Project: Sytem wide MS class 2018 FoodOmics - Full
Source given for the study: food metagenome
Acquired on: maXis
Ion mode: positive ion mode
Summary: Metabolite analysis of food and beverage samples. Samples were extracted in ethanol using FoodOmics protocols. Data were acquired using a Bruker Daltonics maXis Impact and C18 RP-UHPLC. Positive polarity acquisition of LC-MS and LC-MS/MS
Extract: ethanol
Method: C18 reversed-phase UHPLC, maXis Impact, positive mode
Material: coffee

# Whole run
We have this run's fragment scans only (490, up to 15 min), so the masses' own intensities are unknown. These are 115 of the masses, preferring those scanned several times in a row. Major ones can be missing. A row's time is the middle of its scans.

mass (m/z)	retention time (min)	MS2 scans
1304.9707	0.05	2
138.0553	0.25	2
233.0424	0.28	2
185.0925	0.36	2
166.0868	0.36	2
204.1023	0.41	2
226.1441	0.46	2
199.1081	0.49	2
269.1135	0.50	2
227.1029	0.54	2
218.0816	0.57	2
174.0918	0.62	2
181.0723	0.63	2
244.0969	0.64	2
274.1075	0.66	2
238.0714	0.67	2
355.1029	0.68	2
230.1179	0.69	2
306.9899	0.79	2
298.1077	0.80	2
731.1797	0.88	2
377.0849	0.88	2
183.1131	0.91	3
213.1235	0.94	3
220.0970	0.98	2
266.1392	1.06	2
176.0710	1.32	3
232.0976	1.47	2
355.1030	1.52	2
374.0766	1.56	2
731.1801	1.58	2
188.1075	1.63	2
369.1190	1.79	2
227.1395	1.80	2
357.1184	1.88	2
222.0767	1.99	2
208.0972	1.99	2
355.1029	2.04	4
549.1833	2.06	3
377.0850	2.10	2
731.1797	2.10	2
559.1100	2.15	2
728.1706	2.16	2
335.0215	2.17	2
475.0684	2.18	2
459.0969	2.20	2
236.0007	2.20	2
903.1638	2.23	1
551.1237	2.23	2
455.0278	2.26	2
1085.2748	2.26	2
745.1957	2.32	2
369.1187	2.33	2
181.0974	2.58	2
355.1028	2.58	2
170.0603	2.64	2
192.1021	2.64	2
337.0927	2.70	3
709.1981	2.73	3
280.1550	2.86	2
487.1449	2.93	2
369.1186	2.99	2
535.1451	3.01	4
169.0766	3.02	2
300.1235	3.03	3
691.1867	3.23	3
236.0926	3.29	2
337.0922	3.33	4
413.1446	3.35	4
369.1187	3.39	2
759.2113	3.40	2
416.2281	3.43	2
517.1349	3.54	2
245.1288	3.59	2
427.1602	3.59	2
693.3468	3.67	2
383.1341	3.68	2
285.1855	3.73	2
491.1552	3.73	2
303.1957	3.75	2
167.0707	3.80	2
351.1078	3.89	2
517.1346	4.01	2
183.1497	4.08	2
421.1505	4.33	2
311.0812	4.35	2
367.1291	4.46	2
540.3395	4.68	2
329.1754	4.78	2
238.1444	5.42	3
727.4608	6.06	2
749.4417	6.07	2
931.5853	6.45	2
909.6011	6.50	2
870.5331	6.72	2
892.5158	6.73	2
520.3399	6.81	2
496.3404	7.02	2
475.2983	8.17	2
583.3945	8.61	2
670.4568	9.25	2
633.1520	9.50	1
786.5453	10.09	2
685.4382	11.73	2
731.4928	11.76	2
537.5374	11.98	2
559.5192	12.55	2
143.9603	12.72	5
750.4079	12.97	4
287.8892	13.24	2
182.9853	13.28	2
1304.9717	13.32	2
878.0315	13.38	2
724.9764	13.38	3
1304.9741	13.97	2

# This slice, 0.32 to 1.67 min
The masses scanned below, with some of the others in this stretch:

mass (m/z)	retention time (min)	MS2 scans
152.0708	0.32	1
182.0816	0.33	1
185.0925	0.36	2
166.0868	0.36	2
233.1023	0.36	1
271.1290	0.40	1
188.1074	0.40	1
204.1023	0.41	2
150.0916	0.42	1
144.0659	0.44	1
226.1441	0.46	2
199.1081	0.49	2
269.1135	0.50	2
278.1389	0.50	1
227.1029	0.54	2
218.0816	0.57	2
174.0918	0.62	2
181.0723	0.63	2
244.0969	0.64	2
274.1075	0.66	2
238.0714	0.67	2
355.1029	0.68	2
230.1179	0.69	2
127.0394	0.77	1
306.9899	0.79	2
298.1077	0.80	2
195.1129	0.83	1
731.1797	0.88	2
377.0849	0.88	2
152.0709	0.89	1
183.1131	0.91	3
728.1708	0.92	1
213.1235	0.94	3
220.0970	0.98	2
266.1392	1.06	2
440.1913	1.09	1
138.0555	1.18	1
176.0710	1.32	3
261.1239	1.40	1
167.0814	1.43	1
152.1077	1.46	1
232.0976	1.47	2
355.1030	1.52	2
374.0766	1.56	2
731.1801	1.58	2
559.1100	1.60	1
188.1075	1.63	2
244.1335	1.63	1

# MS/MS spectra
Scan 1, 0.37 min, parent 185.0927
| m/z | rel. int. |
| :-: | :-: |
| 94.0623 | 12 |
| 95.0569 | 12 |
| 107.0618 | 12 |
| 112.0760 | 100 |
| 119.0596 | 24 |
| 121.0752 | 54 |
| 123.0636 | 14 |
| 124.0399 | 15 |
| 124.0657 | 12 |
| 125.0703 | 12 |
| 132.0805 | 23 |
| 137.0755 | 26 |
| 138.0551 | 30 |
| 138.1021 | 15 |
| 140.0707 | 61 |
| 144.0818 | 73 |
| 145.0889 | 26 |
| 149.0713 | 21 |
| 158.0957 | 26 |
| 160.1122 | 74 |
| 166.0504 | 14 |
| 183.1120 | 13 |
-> Composition C8H13N2O3+; not identified further.

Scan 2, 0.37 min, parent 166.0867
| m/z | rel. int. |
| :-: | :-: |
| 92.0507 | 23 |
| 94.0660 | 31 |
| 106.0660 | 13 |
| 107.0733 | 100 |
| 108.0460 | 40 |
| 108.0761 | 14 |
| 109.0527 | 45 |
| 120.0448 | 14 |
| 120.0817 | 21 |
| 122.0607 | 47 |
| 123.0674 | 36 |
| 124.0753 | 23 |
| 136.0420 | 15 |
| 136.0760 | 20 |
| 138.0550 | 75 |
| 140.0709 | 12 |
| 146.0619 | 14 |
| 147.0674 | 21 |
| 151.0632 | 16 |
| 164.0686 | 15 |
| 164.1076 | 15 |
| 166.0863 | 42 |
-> Ion C9H12NO2+, likely [M+H]+ of C9H11NO2; structure open.
Annotated peaks:
- 92.0507 C6H6N+
- 94.0660 C6H8N+
- 106.0660 C7H8N+
- 107.0733 C7H9N+•
- 109.0527 C6H7NO+•
- 120.0448 C7H6NO+
- 120.0817 C8H10N+
- 122.0607 C7H8NO+
- 123.0674 C7H9NO+•
- 124.0753 C7H10NO+
- 136.0760 C8H10NO+
- 138.0550 C7H8NO2+
- 140.0709 C7H10NO2+
- 147.0674 C9H9NO+•
- 151.0632 C8H9NO2+•
- 166.0863 C9H12NO2+ precursor

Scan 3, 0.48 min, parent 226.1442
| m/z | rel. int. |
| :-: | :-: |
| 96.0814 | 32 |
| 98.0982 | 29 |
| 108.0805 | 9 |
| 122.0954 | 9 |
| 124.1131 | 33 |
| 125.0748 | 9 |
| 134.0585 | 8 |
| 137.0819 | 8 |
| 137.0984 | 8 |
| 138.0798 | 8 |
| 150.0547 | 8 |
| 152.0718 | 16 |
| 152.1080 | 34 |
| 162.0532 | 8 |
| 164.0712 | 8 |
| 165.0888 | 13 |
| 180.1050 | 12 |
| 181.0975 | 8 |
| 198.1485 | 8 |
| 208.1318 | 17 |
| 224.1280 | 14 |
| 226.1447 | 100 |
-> Ion formula probably C12H20NO3+. A better scan would help confirm this.

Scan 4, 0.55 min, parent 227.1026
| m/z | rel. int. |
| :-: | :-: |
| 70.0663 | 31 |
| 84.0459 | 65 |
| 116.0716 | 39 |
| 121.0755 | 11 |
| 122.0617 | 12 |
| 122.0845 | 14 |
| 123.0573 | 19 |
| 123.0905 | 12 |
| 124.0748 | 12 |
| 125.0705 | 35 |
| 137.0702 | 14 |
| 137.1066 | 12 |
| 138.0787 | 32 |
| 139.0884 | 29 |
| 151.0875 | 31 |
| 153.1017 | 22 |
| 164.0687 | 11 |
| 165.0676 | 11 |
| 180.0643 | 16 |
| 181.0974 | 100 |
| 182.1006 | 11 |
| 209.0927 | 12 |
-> Ion formula probably C10H15N2O4+. The call may need more than this one scan.
Annotated peaks:
- 116.0716 C5H10NO2+
- 121.0755 C7H9N2+
- 122.0845 C7H10N2+•
- 125.0705 C6H9N2O+
- 138.0787 C7H10N2O+•
- 151.0875 C8H11N2O+
- 153.1017 C8H13N2O+
- 181.0974 C9H13N2O2+
- 209.0927 C10H13N2O3+

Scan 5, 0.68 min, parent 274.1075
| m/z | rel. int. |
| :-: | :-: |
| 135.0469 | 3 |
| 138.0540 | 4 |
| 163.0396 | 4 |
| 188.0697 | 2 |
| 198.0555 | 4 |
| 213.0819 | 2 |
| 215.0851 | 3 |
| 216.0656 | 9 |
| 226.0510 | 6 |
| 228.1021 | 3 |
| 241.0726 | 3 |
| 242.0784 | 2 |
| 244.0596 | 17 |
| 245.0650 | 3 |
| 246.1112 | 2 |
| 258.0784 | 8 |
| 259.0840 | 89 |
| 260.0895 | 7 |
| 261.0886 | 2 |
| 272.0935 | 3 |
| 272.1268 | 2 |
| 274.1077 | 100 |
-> Ion C15H16NO4+, likely [M+H]+ of C15H15NO4; structure open. A better scan would help confirm this.
Annotated peaks:
- 198.0555 C12H8NO2+
- 216.0656 C12H10NO3+
- 226.0510 C13H8NO3+
- 259.0840 C14H13NO4+•
- 274.1077 C15H16NO4+ precursor

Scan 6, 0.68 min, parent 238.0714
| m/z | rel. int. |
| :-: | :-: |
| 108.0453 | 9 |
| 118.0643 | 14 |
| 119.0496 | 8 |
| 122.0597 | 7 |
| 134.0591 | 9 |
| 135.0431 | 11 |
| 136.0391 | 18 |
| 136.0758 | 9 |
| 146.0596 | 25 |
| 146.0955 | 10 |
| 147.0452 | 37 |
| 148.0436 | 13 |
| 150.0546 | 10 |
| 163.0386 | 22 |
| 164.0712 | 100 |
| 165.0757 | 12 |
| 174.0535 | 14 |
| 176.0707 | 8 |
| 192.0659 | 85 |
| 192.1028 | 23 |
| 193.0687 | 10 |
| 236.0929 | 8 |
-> Ion C11H12NO5+, likely [M+H]+ of C11H11NO5; structure open. A better scan would help confirm this.
Structure candidates for C11H11NO5 [M+H]+, most likely first:
- 0.15 O=C(O)CC1=C(c2ccoc2)CNC1C(=O)O
- 0.85 something else
Annotated peaks:
- 108.0453 C6H6NO+
- 119.0496 C8H7O+
- 122.0597 C7H8NO+
- 136.0391 C7H6NO2+
- 136.0758 C8H10NO+
- 146.0596 C9H8NO+
- 147.0452 C9H7O2+
- 150.0546 C8H8NO2+
- 164.0712 C9H10NO2+
- 176.0707 C10H10NO2+
- 192.0659 C10H10NO3+

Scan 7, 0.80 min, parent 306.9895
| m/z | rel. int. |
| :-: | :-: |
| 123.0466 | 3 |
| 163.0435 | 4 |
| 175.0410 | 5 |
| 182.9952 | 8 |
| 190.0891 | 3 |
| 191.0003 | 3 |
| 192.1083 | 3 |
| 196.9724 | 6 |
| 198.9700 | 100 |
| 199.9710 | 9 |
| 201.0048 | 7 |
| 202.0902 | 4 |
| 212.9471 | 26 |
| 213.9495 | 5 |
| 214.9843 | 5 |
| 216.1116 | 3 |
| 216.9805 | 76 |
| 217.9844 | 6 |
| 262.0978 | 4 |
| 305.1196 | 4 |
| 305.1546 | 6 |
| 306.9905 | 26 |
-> Reads as inorganic or metal-containing ion.

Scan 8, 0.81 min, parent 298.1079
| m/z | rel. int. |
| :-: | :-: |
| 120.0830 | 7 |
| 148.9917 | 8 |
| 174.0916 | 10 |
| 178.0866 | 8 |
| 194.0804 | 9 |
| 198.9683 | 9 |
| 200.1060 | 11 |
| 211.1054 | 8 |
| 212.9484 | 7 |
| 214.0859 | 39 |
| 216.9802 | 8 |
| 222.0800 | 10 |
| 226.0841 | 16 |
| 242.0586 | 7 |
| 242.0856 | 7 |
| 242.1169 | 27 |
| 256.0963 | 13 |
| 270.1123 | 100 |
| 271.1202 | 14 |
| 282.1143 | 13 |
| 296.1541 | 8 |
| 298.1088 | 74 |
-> Reads as metal adduct ion.

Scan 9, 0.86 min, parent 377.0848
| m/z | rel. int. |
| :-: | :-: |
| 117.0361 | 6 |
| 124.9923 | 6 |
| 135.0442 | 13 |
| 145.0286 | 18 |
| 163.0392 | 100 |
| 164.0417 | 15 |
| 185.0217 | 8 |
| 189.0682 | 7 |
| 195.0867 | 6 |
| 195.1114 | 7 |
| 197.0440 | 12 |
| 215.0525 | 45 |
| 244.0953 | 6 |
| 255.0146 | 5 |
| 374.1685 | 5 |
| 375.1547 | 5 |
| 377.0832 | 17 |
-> Formula C16H18O9, ion [M+Na]+. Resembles Chlorogenic Acid (O=C(C=Cc1ccc(O)c(O)c1)OC1CC(O)(C(=O)O)CC(O)C1O) but not peak for peak; possibly an isomer. Could also be Cryptochlorogenic acid (O=C(C=Cc1ccc(O)c(O)c1)OC1C(O)CC(O)(C(=O)O)CC1O). Class: Organooxygen compounds.
Annotated peaks:
- 135.0442 C8H7O2+
- 145.0286 C9H5O2+
- 185.0217 C9H6NaO3+
- 215.0525 C7H12NaO6+
- 377.0832 C16H18NaO9+ precursor

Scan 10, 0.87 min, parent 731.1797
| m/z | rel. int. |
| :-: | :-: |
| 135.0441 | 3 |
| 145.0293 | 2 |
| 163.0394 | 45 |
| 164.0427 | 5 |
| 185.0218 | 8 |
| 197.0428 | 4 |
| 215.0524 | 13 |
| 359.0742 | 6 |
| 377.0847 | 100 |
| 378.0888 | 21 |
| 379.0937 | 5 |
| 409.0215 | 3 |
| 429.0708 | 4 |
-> Elutes with scan 9, and together they fit one molecule, C16H18O9, as [M+Na]+ there and [2M+Na]+ here. So this ion is probably C32H36NaO18+.
Annotated peaks:
- 185.0218 C9H6NaO3+
- 215.0524 C7H12NaO6+
- 359.0742 C16H16NaO8+
- 377.0847 C16H18NaO9+

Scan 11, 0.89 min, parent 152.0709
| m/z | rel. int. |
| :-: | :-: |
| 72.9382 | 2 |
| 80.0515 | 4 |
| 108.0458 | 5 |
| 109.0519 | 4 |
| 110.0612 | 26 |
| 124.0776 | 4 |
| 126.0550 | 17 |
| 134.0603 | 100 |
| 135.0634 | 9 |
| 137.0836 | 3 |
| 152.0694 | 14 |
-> Ion C8H10NO2+, likely [M+H]+ of C8H9NO2; structure open.
Annotated peaks:
- 110.0612 C6H8NO+
- 126.0550 C6H8NO2+
- 134.0603 C8H8NO+
- 152.0694 C8H10NO2+ precursor

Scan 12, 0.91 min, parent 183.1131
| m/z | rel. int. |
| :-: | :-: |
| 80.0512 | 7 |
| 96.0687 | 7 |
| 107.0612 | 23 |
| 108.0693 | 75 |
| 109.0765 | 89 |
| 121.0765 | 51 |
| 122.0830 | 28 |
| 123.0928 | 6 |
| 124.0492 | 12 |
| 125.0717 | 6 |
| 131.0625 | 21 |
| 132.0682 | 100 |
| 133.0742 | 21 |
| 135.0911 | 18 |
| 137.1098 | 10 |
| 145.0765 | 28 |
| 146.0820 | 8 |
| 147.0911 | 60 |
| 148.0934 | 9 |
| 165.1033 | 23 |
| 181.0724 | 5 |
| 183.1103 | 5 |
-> Ion C9H15N2O2+, likely [M+H]+ of C9H14N2O2; structure open. Class: Diazines.
Annotated peaks:
- 107.0612 C6H7N2+
- 108.0693 C6H8N2+•
- 109.0765 C6H9N2+
- 121.0765 C7H9N2+
- 123.0928 C7H11N2+
- 125.0717 C6H9N2O+
- 132.0682 C8H8N2+•
- 135.0911 C8H11N2+
- 147.0911 C9H11N2+
- 165.1033 C9H13N2O+

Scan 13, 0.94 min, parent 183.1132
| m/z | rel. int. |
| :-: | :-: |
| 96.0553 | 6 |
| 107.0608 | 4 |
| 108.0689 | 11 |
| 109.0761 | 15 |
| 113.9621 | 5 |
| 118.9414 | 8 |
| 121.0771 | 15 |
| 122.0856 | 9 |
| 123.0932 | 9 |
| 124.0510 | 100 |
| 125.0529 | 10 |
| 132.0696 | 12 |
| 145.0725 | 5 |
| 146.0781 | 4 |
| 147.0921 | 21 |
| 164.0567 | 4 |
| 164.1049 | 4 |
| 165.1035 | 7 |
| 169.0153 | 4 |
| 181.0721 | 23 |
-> Ion C9H15N2O2+, likely [M+H]+ of C9H14N2O2; structure open.

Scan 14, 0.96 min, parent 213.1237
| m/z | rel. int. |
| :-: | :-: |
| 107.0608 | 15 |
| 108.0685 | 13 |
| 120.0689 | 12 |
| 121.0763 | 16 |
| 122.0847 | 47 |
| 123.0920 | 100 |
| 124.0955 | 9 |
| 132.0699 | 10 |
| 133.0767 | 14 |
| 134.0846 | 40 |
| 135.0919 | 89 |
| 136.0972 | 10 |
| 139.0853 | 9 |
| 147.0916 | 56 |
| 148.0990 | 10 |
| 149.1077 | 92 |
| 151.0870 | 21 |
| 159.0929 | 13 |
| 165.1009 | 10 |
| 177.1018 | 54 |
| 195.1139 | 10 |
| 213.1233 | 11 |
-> Ion C10H17N2O3+, likely [M+H]+ of C10H16N2O3; structure open. Class: Diazines.
Structure candidates for C10H16N2O3 [M+H]+, most likely first:
- 0.13 4-(5,6-dimethylpyrazin-2-yl)butane-1,2,3-triol, Cc1ncc(CC(O)C(O)CO)nc1C
- 0.06 Cc1cnc(C)c(CC(O)C(O)CO)n1 (in silico)
- 0.03 Cc1cnc(CC(O)C(O)CO)c(C)n1 (in silico)
- 0.78 something else
Annotated peaks:
- 107.0608 C6H7N2+
- 108.0685 C6H8N2+•
- 120.0689 C7H8N2+•
- 121.0763 C7H9N2+
- 122.0847 C7H10N2+•
- 123.0920 C7H11N2+
- 133.0767 C8H9N2+
- 134.0846 C8H10N2+•
- 135.0919 C8H11N2+
- 147.0916 C9H11N2+
- 148.0990 C9H12N2+•
- 149.1077 C9H13N2+
- 151.0870 C8H11N2O+
- 159.0929 C10H11N2+
- 177.1018 C10H13N2O+
- 195.1139 C10H15N2O2+
- 213.1233 C10H17N2O3+ precursor

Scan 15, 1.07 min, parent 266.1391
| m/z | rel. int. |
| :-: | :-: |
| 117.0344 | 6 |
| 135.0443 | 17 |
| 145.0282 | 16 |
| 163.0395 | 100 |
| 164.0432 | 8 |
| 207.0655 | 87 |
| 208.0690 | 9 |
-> Level 2: Caffeoylcholine | C14H20NO4 | [M]+ | [N+](C)(C)(C)CCOC(=O)C=Cc1ccc(O)c(O)c1.
Annotated peaks:
- 117.0344 C8H5O+
- 135.0443 C8H7O2+ from *C=Cc1ccc(O)c(O)c1
- 145.0282 C9H5O2+
- 207.0655 C11H11O4+ from *CCOC(=O)C=Cc1ccc(O)c(O)c1

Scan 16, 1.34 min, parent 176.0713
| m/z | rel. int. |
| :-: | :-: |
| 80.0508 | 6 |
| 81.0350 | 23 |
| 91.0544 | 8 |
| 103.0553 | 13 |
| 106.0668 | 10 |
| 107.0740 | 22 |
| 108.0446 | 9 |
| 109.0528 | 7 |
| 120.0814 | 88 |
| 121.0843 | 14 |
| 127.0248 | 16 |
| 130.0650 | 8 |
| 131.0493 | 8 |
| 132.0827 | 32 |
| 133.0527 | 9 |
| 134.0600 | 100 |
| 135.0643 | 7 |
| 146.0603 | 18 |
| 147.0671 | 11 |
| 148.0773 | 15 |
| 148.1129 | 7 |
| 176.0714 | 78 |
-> Ion C10H10NO2+, likely [M+H]+ of C10H9NO2; structure open.
Annotated peaks:
- 91.0544 C7H7+
- 103.0553 C8H7+
- 107.0740 C7H9N+•
- 108.0446 C6H6NO+
- 120.0814 C8H10N+
- 130.0650 C9H8N+
- 131.0493 C9H7O+
- 134.0600 C8H8NO+
- 146.0603 C9H8NO+
- 176.0714 C10H10NO2+ precursor

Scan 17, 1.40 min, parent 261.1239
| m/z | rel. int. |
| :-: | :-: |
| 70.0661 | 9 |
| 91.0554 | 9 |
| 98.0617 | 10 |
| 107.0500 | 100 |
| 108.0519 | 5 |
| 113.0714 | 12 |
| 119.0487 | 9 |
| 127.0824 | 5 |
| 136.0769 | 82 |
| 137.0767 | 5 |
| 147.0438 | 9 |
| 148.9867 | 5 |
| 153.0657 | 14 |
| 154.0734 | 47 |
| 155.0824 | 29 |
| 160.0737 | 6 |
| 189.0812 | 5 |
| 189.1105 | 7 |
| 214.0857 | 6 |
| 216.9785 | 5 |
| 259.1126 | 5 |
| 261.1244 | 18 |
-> Putatively cyclo(tyrosyl-prolyl) (C14H16N2O3, [M+H]+): O=C1C(Cc2ccc(O)cc2)N=C(O)C2CCCN12.
Annotated peaks:
- 70.0661 C4H8N+ pyrrolinium (proline/pyrrolidine immonium)
- 91.0554 C7H7+ benzyl/tropylium
- 107.0500 C7H7O+ hydroxybenzyl
- 113.0714 C5H9N2O+
- 119.0487 C8H7O+
- 136.0769 C8H10NO+ tyrosine immonium
- 147.0438 C9H7O2+
- 153.0657 C7H9N2O2+ from *C1N=C(O)C2CCCN2C1=O
- 154.0734 C7H10N2O2+•
- 155.0824 C7H11N2O2+ from *C1N=C(O)C2CCCN2C1=O
- 261.1244 C14H17N2O3+ precursor

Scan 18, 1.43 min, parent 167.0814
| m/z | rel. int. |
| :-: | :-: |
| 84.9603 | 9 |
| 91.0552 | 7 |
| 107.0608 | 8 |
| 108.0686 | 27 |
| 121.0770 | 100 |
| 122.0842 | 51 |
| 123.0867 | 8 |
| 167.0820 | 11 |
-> Composition C8H11N2O2+; not identified further.
Annotated peaks:
- 91.0552 C7H7+
- 107.0608 C6H7N2+
- 108.0686 C6H8N2+•
- 121.0770 C7H9N2+
- 122.0842 C7H10N2+•
- 167.0820 C8H11N2O2+ precursor

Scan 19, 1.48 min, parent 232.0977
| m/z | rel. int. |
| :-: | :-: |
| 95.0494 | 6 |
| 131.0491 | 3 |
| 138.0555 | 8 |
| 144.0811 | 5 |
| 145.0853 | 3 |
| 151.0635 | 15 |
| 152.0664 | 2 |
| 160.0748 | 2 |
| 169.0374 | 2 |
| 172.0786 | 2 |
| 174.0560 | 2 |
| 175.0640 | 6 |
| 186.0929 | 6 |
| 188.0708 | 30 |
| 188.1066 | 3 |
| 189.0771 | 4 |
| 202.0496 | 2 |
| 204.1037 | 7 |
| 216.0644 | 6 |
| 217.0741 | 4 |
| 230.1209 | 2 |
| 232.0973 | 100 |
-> Composition C13H14NO3+; not identified further.
Annotated peaks:
- 95.0494 C6H7O+
- 131.0491 C9H7O+
- 138.0555 C7H8NO2+
- 144.0811 C10H10N+
- 151.0635 C8H9NO2+•
- 174.0560 C10H8NO2+
- 175.0640 C10H9NO2+•
- 186.0929 C12H12NO+
- 188.0708 C11H10NO2+
- 188.1066 C12H14NO+
- 202.0496 C11H8NO3+
- 217.0741 C12H11NO3+•
- 232.0973 C13H14NO3+ precursor

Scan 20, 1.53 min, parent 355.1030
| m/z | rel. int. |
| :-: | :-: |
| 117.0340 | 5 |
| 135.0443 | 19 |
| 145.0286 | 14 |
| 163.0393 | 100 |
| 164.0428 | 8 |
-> Level 2: Chlorogenic Acid | C16H18O9 | [M+H]+ | O=C(C=Cc1ccc(O)c(O)c1)OC1CC(O)(C(=O)O)CC(O)C1O The isomer Cryptochlorogenic acid (O=C(C=Cc1ccc(O)c(O)c1)OC1C(O)CC(O)(C(=O)O)CC1O) fits about as well. Class: Organic oxygen compounds > Organooxygen compounds.
Annotated peaks:
- 117.0340 C8H5O+
- 135.0443 C8H7O2+
- 145.0286 C9H5O2+

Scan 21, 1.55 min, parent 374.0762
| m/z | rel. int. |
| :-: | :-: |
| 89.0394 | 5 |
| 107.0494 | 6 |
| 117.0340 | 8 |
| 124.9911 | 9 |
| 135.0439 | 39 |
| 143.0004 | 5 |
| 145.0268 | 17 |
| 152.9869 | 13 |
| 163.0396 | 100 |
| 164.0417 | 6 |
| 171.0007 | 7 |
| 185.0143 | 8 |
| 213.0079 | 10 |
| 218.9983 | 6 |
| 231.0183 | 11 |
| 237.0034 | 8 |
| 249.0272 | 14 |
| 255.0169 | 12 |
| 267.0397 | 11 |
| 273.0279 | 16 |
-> By mass alone: 107.0494 C7H7O+, 89.0394 C7H5+.

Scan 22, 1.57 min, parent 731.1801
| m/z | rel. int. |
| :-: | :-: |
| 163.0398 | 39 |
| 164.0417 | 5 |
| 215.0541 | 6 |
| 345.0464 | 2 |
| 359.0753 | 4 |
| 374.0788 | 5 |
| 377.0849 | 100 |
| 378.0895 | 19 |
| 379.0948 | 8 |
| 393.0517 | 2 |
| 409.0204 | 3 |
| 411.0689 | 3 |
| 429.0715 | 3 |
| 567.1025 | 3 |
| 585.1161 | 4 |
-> Comes out with scan 20, and together they fit one molecule, C16H18O9, as [M+H]+ there and [2M+Na]+ here. The ion is then C32H36NaO18+.
Annotated peaks:
- 215.0541 C7H12NaO6+
- 377.0849 C16H18NaO9+

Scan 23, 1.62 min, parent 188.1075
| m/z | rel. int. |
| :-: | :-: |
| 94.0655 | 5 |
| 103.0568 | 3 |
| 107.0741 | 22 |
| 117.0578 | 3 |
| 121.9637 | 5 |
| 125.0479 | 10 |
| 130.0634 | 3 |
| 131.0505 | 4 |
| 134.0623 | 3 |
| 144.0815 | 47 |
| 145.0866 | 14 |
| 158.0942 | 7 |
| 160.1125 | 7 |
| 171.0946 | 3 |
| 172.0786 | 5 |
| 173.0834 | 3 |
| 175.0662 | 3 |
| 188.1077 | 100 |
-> Ion formula probably C12H14NO+. The call may need more than this one scan.
Annotated peaks:
- 94.0655 C6H8N+
- 107.0741 C7H9N+•
- 131.0505 C9H7O+
- 144.0815 C10H10N+
- 160.1125 C11H14N+
- 188.1077 C12H14NO+ precursor

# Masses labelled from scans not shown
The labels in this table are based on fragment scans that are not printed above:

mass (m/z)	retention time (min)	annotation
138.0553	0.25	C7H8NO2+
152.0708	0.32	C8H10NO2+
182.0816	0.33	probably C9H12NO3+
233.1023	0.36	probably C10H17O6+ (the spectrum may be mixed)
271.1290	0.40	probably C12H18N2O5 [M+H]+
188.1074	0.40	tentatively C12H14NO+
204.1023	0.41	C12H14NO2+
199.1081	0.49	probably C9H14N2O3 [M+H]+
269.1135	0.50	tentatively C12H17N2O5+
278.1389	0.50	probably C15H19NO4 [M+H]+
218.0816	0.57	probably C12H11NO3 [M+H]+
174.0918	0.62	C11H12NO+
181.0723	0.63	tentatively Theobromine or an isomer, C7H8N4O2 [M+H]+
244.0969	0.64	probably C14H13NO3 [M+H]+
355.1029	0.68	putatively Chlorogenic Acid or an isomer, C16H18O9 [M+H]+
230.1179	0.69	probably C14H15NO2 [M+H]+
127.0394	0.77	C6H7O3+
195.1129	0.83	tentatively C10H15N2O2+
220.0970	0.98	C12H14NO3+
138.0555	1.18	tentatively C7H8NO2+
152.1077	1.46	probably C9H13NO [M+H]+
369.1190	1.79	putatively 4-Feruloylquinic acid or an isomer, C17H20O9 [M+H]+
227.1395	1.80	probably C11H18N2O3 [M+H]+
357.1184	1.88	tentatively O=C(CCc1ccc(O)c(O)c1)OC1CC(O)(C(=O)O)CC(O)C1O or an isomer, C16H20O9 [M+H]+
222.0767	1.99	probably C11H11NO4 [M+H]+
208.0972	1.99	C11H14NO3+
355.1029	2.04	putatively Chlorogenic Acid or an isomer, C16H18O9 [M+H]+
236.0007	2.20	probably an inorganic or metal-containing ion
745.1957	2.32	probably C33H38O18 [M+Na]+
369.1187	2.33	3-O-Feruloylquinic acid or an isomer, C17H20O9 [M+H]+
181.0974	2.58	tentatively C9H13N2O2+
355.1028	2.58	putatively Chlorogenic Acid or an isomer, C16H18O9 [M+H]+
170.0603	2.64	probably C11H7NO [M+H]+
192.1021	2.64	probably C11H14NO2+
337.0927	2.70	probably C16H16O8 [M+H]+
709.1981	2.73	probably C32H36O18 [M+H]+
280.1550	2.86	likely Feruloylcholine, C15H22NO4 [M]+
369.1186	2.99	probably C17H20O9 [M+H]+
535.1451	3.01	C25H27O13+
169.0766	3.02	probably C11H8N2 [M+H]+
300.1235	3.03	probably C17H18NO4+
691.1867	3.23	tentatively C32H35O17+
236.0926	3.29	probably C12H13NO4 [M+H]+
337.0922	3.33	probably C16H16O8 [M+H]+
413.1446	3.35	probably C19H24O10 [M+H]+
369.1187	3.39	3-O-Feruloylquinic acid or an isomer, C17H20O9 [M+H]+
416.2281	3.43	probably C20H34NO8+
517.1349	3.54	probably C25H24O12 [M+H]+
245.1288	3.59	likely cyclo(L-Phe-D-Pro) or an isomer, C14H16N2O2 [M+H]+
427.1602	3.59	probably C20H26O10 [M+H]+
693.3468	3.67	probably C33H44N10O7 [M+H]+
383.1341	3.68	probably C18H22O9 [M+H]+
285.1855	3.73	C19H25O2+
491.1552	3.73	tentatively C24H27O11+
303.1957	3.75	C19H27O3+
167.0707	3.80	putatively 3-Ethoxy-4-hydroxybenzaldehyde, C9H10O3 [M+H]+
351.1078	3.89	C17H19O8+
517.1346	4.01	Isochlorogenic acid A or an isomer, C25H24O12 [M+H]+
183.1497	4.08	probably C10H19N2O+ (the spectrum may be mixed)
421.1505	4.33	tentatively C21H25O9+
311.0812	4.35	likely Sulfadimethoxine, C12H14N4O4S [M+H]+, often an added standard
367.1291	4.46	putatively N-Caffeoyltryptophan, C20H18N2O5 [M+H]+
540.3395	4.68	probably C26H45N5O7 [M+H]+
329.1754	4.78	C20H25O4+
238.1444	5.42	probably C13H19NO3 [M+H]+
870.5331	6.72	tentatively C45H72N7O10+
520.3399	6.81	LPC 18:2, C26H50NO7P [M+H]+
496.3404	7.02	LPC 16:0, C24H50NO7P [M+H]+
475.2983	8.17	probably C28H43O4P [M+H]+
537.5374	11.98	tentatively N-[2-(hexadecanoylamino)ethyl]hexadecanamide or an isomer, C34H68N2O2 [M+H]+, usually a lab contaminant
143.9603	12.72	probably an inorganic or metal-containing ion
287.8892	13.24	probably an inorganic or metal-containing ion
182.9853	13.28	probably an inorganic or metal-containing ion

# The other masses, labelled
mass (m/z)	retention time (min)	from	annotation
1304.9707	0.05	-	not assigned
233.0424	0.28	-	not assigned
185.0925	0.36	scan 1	probably C8H13N2O3+
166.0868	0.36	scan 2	probably C9H11NO2 [M+H]+
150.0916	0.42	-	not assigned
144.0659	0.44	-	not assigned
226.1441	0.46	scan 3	tentatively C12H20NO3+
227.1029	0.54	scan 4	tentatively C10H15N2O4+
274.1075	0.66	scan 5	probably C15H15NO4 [M+H]+
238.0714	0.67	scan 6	probably C11H11NO5 [M+H]+
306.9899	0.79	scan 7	probably an inorganic or metal-containing ion
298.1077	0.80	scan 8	probably a metal adduct ion
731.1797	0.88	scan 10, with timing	probably [2M+Na]+ of the molecule that gives 377.0849 (tentatively Chlorogenic Acid or an isomer)
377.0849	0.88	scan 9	tentatively Chlorogenic Acid or an isomer, C16H18O9 [M+Na]+
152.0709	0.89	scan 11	probably C8H9NO2 [M+H]+
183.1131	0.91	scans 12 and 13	probably C9H14N2O2 [M+H]+
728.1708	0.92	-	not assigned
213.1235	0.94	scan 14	probably C10H16N2O3 [M+H]+
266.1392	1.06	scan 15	putatively Caffeoylcholine, C14H20NO4 [M]+
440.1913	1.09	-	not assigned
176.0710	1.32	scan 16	probably C10H9NO2 [M+H]+
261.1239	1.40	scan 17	putatively cyclo(tyrosyl-prolyl), C14H16N2O3 [M+H]+
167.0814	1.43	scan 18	C8H11N2O2+
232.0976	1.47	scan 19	C13H14NO3+
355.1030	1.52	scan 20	putatively Chlorogenic Acid or an isomer, C16H18O9 [M+H]+
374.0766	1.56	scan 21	not assigned
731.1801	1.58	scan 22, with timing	probably [2M+Na]+ of the molecule that gives 355.1030 (putatively Chlorogenic Acid or an isomer)
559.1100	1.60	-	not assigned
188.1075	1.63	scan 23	tentatively C12H14NO+
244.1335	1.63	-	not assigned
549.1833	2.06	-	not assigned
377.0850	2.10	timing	probably [M+Na]+ of the molecule that gives 355.1029 (putatively Chlorogenic Acid or an isomer)
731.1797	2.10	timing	probably [2M+Na]+ of the molecule that gives 355.1029 (putatively Chlorogenic Acid or an isomer)
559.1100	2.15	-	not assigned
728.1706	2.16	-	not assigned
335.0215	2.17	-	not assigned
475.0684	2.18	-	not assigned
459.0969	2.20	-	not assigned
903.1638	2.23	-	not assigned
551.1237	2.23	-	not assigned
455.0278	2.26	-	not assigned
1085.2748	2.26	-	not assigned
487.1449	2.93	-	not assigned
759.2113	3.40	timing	probably [2M+Na]+ of the molecule that gives 369.1187 (3-O-Feruloylquinic acid or an isomer)
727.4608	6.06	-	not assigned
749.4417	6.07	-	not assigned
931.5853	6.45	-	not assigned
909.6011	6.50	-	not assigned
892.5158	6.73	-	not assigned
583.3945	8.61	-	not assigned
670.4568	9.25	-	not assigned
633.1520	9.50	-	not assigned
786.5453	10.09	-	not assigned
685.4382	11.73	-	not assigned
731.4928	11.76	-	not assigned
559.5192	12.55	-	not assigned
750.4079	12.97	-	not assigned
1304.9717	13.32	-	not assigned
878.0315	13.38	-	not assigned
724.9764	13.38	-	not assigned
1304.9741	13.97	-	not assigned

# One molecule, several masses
- At 0.88 min, 2 masses probably come from one molecule, tentatively Chlorogenic Acid or an isomer (C16H18O9): 377.0849 [M+Na]+ and 731.1797 [2M+Na]+.
- At 1.52 min, 2 masses probably come from one molecule, putatively Chlorogenic Acid or an isomer (C16H18O9): 355.1030 [M+H]+ and 731.1801 [2M+Na]+.
- At 2.04 min, 3 masses probably come from one molecule, putatively Chlorogenic Acid or an isomer (C16H18O9): 355.1029 [M+H]+, 377.0850 [M+Na]+ and 731.1797 [2M+Na]+.
- At 3.39 min, 2 masses probably come from one molecule, 3-O-Feruloylquinic acid or an isomer (C17H20O9): 369.1187 [M+H]+ and 759.2113 [2M+Na]+.